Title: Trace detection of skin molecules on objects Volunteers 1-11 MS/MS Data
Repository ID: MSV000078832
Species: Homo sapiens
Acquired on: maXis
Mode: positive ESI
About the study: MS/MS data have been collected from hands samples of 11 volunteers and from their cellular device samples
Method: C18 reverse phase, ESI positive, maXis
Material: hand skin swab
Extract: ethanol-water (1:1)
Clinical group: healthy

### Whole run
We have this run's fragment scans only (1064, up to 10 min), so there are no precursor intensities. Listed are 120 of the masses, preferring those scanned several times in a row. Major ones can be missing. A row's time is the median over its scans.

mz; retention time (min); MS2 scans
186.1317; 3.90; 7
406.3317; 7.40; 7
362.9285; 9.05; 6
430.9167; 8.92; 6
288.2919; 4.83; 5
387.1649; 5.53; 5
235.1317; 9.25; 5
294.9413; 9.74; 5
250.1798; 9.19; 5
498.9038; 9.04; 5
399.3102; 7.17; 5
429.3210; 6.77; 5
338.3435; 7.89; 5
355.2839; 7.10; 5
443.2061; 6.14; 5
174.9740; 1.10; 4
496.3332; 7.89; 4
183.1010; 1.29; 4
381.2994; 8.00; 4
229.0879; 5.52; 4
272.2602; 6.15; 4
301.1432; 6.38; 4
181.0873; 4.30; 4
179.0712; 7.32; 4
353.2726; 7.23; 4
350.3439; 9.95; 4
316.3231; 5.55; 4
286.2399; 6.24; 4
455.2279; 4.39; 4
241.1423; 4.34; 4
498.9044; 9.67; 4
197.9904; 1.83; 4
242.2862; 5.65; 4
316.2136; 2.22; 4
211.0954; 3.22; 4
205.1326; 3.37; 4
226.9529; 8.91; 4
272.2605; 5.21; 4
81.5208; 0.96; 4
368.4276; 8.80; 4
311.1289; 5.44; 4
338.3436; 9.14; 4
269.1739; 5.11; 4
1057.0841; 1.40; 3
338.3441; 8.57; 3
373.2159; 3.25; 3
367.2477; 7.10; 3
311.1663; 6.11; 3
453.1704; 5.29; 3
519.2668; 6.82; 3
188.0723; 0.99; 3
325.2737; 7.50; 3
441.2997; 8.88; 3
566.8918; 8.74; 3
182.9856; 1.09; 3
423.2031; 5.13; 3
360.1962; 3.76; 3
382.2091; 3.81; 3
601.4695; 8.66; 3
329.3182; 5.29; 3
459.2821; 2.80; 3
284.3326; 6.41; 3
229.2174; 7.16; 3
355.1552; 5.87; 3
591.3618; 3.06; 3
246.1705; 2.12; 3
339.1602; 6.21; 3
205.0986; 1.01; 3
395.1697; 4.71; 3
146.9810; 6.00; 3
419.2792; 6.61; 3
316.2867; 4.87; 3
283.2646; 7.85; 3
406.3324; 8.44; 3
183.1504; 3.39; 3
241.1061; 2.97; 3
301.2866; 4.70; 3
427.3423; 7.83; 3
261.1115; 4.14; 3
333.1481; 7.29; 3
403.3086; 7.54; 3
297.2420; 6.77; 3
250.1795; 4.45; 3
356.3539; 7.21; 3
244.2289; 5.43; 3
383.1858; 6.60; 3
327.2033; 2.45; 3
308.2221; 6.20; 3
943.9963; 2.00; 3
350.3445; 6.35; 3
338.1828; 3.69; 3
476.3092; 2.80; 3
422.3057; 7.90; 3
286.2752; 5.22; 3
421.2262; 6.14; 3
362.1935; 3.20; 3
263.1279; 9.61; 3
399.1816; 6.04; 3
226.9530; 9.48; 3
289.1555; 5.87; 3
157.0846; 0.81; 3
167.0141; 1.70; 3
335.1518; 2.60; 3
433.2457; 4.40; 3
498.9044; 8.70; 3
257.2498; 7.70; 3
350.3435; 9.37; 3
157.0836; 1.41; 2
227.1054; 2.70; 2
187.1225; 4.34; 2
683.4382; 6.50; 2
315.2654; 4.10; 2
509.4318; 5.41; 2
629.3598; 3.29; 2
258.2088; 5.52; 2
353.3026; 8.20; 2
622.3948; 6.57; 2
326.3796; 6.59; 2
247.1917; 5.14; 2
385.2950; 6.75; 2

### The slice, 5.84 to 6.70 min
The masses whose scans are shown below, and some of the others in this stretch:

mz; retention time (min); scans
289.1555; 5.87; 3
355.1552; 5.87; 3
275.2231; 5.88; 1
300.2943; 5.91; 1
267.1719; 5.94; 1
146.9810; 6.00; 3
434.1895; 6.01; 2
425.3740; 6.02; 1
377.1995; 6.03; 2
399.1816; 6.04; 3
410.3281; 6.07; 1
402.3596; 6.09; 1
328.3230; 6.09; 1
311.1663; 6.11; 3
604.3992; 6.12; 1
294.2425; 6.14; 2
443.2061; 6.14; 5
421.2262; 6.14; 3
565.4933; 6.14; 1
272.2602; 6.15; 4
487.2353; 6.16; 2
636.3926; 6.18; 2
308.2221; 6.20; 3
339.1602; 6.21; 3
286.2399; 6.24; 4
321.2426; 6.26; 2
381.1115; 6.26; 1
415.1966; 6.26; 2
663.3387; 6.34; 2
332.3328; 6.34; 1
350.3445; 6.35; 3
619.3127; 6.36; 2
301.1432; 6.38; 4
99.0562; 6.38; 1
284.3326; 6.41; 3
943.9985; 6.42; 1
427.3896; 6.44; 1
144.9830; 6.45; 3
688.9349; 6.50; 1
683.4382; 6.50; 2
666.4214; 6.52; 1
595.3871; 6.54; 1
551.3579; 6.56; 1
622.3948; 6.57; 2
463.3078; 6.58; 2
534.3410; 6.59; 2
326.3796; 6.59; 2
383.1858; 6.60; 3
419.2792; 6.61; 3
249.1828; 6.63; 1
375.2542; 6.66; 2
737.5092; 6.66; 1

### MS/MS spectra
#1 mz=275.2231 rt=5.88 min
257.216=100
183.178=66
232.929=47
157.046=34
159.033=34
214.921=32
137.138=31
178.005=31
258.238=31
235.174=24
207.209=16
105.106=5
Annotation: Best ion formula, uncertain: C15H31O4+. Some main peaks are unassigned, so the spectrum may be mixed.

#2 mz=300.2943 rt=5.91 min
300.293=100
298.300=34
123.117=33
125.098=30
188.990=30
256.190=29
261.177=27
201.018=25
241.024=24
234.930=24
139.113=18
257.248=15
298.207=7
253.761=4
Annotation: Unassigned.

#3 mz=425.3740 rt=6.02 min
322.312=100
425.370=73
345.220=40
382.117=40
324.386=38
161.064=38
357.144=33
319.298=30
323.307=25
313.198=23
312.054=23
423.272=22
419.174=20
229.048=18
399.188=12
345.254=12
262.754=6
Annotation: Best ion formula, uncertain: C25H49N2O3+. This scan alone may not settle the call. Some main peaks are unassigned, so the spectrum may be mixed.

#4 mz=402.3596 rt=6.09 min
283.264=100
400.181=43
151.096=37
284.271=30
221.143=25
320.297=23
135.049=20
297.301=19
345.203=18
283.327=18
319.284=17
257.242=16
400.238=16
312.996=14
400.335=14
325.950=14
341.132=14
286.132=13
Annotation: Composition C23H48NO4+; not identified further. This scan alone may not settle the call.

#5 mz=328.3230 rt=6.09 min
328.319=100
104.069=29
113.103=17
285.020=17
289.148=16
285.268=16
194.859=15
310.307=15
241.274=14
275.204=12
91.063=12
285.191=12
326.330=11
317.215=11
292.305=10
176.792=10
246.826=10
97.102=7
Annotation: Best ion formula, uncertain: C20H42NO2+.

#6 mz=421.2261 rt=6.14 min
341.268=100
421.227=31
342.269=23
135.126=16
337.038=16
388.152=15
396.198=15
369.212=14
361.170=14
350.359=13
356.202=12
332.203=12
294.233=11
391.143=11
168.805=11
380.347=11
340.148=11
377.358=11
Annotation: Best ion formula, uncertain: C18H38NaO7S+. This scan alone may not settle the call. Some main peaks are unassigned, so the spectrum may be mixed.

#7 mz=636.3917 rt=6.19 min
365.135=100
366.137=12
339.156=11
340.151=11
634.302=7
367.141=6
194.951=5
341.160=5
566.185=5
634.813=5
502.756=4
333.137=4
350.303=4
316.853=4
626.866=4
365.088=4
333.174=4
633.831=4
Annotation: Candidate ion formulas, none certain: C31H59NO10P+ 0.10.

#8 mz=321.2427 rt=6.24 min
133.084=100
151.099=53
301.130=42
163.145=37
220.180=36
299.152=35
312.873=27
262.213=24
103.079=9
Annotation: Composition C18H34NaO3+; not identified further. This ion alone may not settle the call.

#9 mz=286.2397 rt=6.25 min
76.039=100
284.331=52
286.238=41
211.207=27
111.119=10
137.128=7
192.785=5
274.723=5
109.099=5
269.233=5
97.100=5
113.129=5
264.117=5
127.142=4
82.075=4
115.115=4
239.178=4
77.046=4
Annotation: Tentatively Gly-C14:0, CCCCCCCCCCCCCC(=O)NCC(=O)O or a related isomer (C16H31NO3, [M+H]+). Likely class: Carboxylic acids and derivatives.
Peak formulas, by exact mass:
  76.039: C2H6NO2+
  286.238: C16H32NO3+ precursor
Possible structures for C16H31NO3 [M+H]+ (probability):
  Gly-C14:0, CCCCCCCCCCCCCC(=O)NCC(=O)O, p=32%
  other, p=68%

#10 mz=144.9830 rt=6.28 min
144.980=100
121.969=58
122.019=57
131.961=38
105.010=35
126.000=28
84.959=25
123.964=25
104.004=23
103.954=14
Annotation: Reads as iron adduct ion (FeC3H7NO2+). This scan alone may not settle the call.

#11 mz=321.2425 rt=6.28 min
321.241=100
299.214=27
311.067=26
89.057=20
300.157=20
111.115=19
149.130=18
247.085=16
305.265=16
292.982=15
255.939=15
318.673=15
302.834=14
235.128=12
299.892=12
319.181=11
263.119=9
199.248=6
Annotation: Best ion formula, uncertain: C18H34NaO3+. This ion alone may not settle the call. Some main peaks are unassigned, so the spectrum may be mixed.

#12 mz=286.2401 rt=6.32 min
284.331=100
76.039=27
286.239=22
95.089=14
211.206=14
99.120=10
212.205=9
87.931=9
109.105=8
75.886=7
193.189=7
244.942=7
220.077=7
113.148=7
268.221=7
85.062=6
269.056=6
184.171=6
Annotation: Best ion formula, uncertain: C16H32NO3+. Some main peaks are unassigned, so the spectrum may be mixed.

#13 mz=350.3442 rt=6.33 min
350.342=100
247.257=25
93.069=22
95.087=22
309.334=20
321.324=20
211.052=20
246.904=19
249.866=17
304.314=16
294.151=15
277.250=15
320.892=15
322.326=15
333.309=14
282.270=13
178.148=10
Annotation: Best ion formula, uncertain: C23H44NO+. This scan alone may not settle the call. Some main peaks are unassigned, so the spectrum may be mixed.

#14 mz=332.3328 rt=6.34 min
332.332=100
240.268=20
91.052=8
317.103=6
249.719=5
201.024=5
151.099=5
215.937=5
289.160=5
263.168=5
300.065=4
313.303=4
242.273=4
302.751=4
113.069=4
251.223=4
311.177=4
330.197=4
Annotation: Tentatively Benzyl-dimethyl-tetradecylammonium, CCCCCCCCCCCCCC[N+](C)(C)Cc1ccccc1 or a related isomer (C23H42N, [M]+).

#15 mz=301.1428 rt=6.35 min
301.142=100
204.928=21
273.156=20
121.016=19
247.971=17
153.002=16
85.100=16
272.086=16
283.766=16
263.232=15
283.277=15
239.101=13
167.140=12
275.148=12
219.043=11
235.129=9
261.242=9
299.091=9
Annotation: Best ion formula, uncertain: C16H22NaO4+. This scan alone may not settle the call. Some main peaks are unassigned, so the spectrum may be mixed.

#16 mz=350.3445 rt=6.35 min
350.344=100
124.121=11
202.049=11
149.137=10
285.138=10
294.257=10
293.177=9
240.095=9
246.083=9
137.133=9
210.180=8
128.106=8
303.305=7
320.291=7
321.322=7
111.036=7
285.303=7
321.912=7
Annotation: Best ion formula, uncertain: C23H44NO+. This scan alone may not settle the call.

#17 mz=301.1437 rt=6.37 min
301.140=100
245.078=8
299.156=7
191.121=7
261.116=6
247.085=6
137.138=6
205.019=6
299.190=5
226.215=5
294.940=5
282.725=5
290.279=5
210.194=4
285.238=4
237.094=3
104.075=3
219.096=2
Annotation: Best ion formula, uncertain: C16H22NaO4+.

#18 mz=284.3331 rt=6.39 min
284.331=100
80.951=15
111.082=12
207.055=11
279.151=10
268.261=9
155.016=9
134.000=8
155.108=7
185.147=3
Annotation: Best ion formula, uncertain: C19H42N+.

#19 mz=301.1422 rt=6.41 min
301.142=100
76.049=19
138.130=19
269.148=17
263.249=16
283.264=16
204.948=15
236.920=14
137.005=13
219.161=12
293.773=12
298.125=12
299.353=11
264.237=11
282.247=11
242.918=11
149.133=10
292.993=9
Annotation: Best ion formula, uncertain: C16H22NaO4+. This scan alone may not settle the call. Some main peaks are unassigned, so the spectrum may be mixed.

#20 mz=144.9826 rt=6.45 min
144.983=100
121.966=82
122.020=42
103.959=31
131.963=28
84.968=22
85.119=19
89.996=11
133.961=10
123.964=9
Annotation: Reads as iron adduct ion (FeC3H7NO2+).

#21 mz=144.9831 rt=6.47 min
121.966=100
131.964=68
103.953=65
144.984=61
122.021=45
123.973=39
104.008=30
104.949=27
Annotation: Reads as iron adduct ion (FeC3H7NO2+).

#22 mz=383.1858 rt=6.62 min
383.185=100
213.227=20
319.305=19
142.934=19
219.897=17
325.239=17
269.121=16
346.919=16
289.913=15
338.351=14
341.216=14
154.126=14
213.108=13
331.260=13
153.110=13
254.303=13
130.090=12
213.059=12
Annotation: Best ion formula, uncertain: C21H28NaO5+. This scan alone may not settle the call. Some main peaks are unassigned, so the spectrum may be mixed.

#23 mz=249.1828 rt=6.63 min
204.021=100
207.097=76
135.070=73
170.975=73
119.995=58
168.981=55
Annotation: Best ion formula, uncertain: C14H26NaO2+. This ion alone may not settle the call. Some main peaks are unassigned, so the spectrum may be mixed.

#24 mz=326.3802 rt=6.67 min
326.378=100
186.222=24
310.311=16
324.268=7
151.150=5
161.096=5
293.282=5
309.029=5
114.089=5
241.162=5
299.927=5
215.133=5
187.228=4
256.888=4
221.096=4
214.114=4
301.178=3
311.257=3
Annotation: Tentatively Didecyl-dimethylammonium, CCCCCCCCCC[N+](C)(C)CCCCCCCCCC or a related isomer (C22H48N, [M]+).

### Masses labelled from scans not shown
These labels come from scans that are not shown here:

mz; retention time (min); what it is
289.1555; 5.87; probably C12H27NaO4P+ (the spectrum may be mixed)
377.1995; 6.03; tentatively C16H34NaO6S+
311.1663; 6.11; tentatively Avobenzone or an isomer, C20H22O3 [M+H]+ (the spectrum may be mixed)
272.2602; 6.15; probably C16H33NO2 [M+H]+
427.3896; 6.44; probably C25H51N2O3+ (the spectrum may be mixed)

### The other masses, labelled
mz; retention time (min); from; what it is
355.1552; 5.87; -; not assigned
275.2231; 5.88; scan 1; tentatively C15H31O4+ (the spectrum may be mixed)
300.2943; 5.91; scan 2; not assigned
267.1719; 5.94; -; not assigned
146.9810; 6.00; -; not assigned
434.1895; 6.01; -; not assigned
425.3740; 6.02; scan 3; tentatively C25H49N2O3+ (the spectrum may be mixed)
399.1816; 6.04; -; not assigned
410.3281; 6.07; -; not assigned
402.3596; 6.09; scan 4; probably C23H48NO4+
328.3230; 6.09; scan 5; tentatively C20H42NO2+
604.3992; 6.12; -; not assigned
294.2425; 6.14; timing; probably [M+Na]+ of the molecule that gives 272.2602 (C16H33NO2)
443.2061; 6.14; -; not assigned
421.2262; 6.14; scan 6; tentatively C18H38NaO7S+ (the spectrum may be mixed)
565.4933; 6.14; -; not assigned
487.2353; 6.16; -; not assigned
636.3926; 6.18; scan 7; not assigned
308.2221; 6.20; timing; probably [M+Na]+ of the molecule that gives 286.2399 (tentatively Gly-C14:0 or an isomer)
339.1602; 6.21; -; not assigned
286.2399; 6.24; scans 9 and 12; tentatively Gly-C14:0 or an isomer, C16H31NO3 [M+H]+
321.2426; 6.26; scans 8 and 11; probably C18H34NaO3+
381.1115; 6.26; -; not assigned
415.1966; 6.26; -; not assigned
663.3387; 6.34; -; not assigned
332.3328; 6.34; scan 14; tentatively Benzyl-dimethyl-tetradecylammonium or an isomer, C23H42N [M]+, usually a lab contaminant
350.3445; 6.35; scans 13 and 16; tentatively C23H44NO+ (the spectrum may be mixed)
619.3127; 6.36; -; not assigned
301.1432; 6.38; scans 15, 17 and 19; tentatively C16H22NaO4+ (the spectrum may be mixed)
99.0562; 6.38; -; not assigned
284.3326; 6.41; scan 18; tentatively C19H42N+
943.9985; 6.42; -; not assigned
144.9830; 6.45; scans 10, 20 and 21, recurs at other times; probably an iron adduct ion (perhaps background, or a peak's tail)
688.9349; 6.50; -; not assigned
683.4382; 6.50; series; probably an ethoxylated polymer, in a series with steps of C2H4O
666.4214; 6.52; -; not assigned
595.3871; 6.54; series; probably an ethoxylated polymer, in a series with steps of C2H4O
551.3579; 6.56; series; probably an ethoxylated polymer, in a series with steps of C2H4O
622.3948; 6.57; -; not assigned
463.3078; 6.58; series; probably an ethoxylated polymer, in a series with steps of C2H4O
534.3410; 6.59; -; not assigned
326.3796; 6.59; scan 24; tentatively Didecyl-dimethylammonium or an isomer, C22H48N [M]+, usually a lab contaminant
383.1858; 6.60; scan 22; tentatively C21H28NaO5+ (the spectrum may be mixed)
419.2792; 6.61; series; probably an ethoxylated polymer, in a series with steps of C2H4O
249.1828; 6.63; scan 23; tentatively C14H26NaO2+ (the spectrum may be mixed)
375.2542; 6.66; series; probably an ethoxylated polymer, in a series with steps of C2H4O
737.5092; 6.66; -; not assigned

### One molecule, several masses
- At 6.15 min, 2 masses probably come from one molecule, C16H33NO2: 272.2602 [M+H]+ and 294.2425 [M+Na]+.
- At 6.24 min, 2 masses probably come from one molecule, tentatively Gly-C14:0 or an isomer (C16H31NO3): 286.2399 [M+H]+ and 308.2221 [M+Na]+.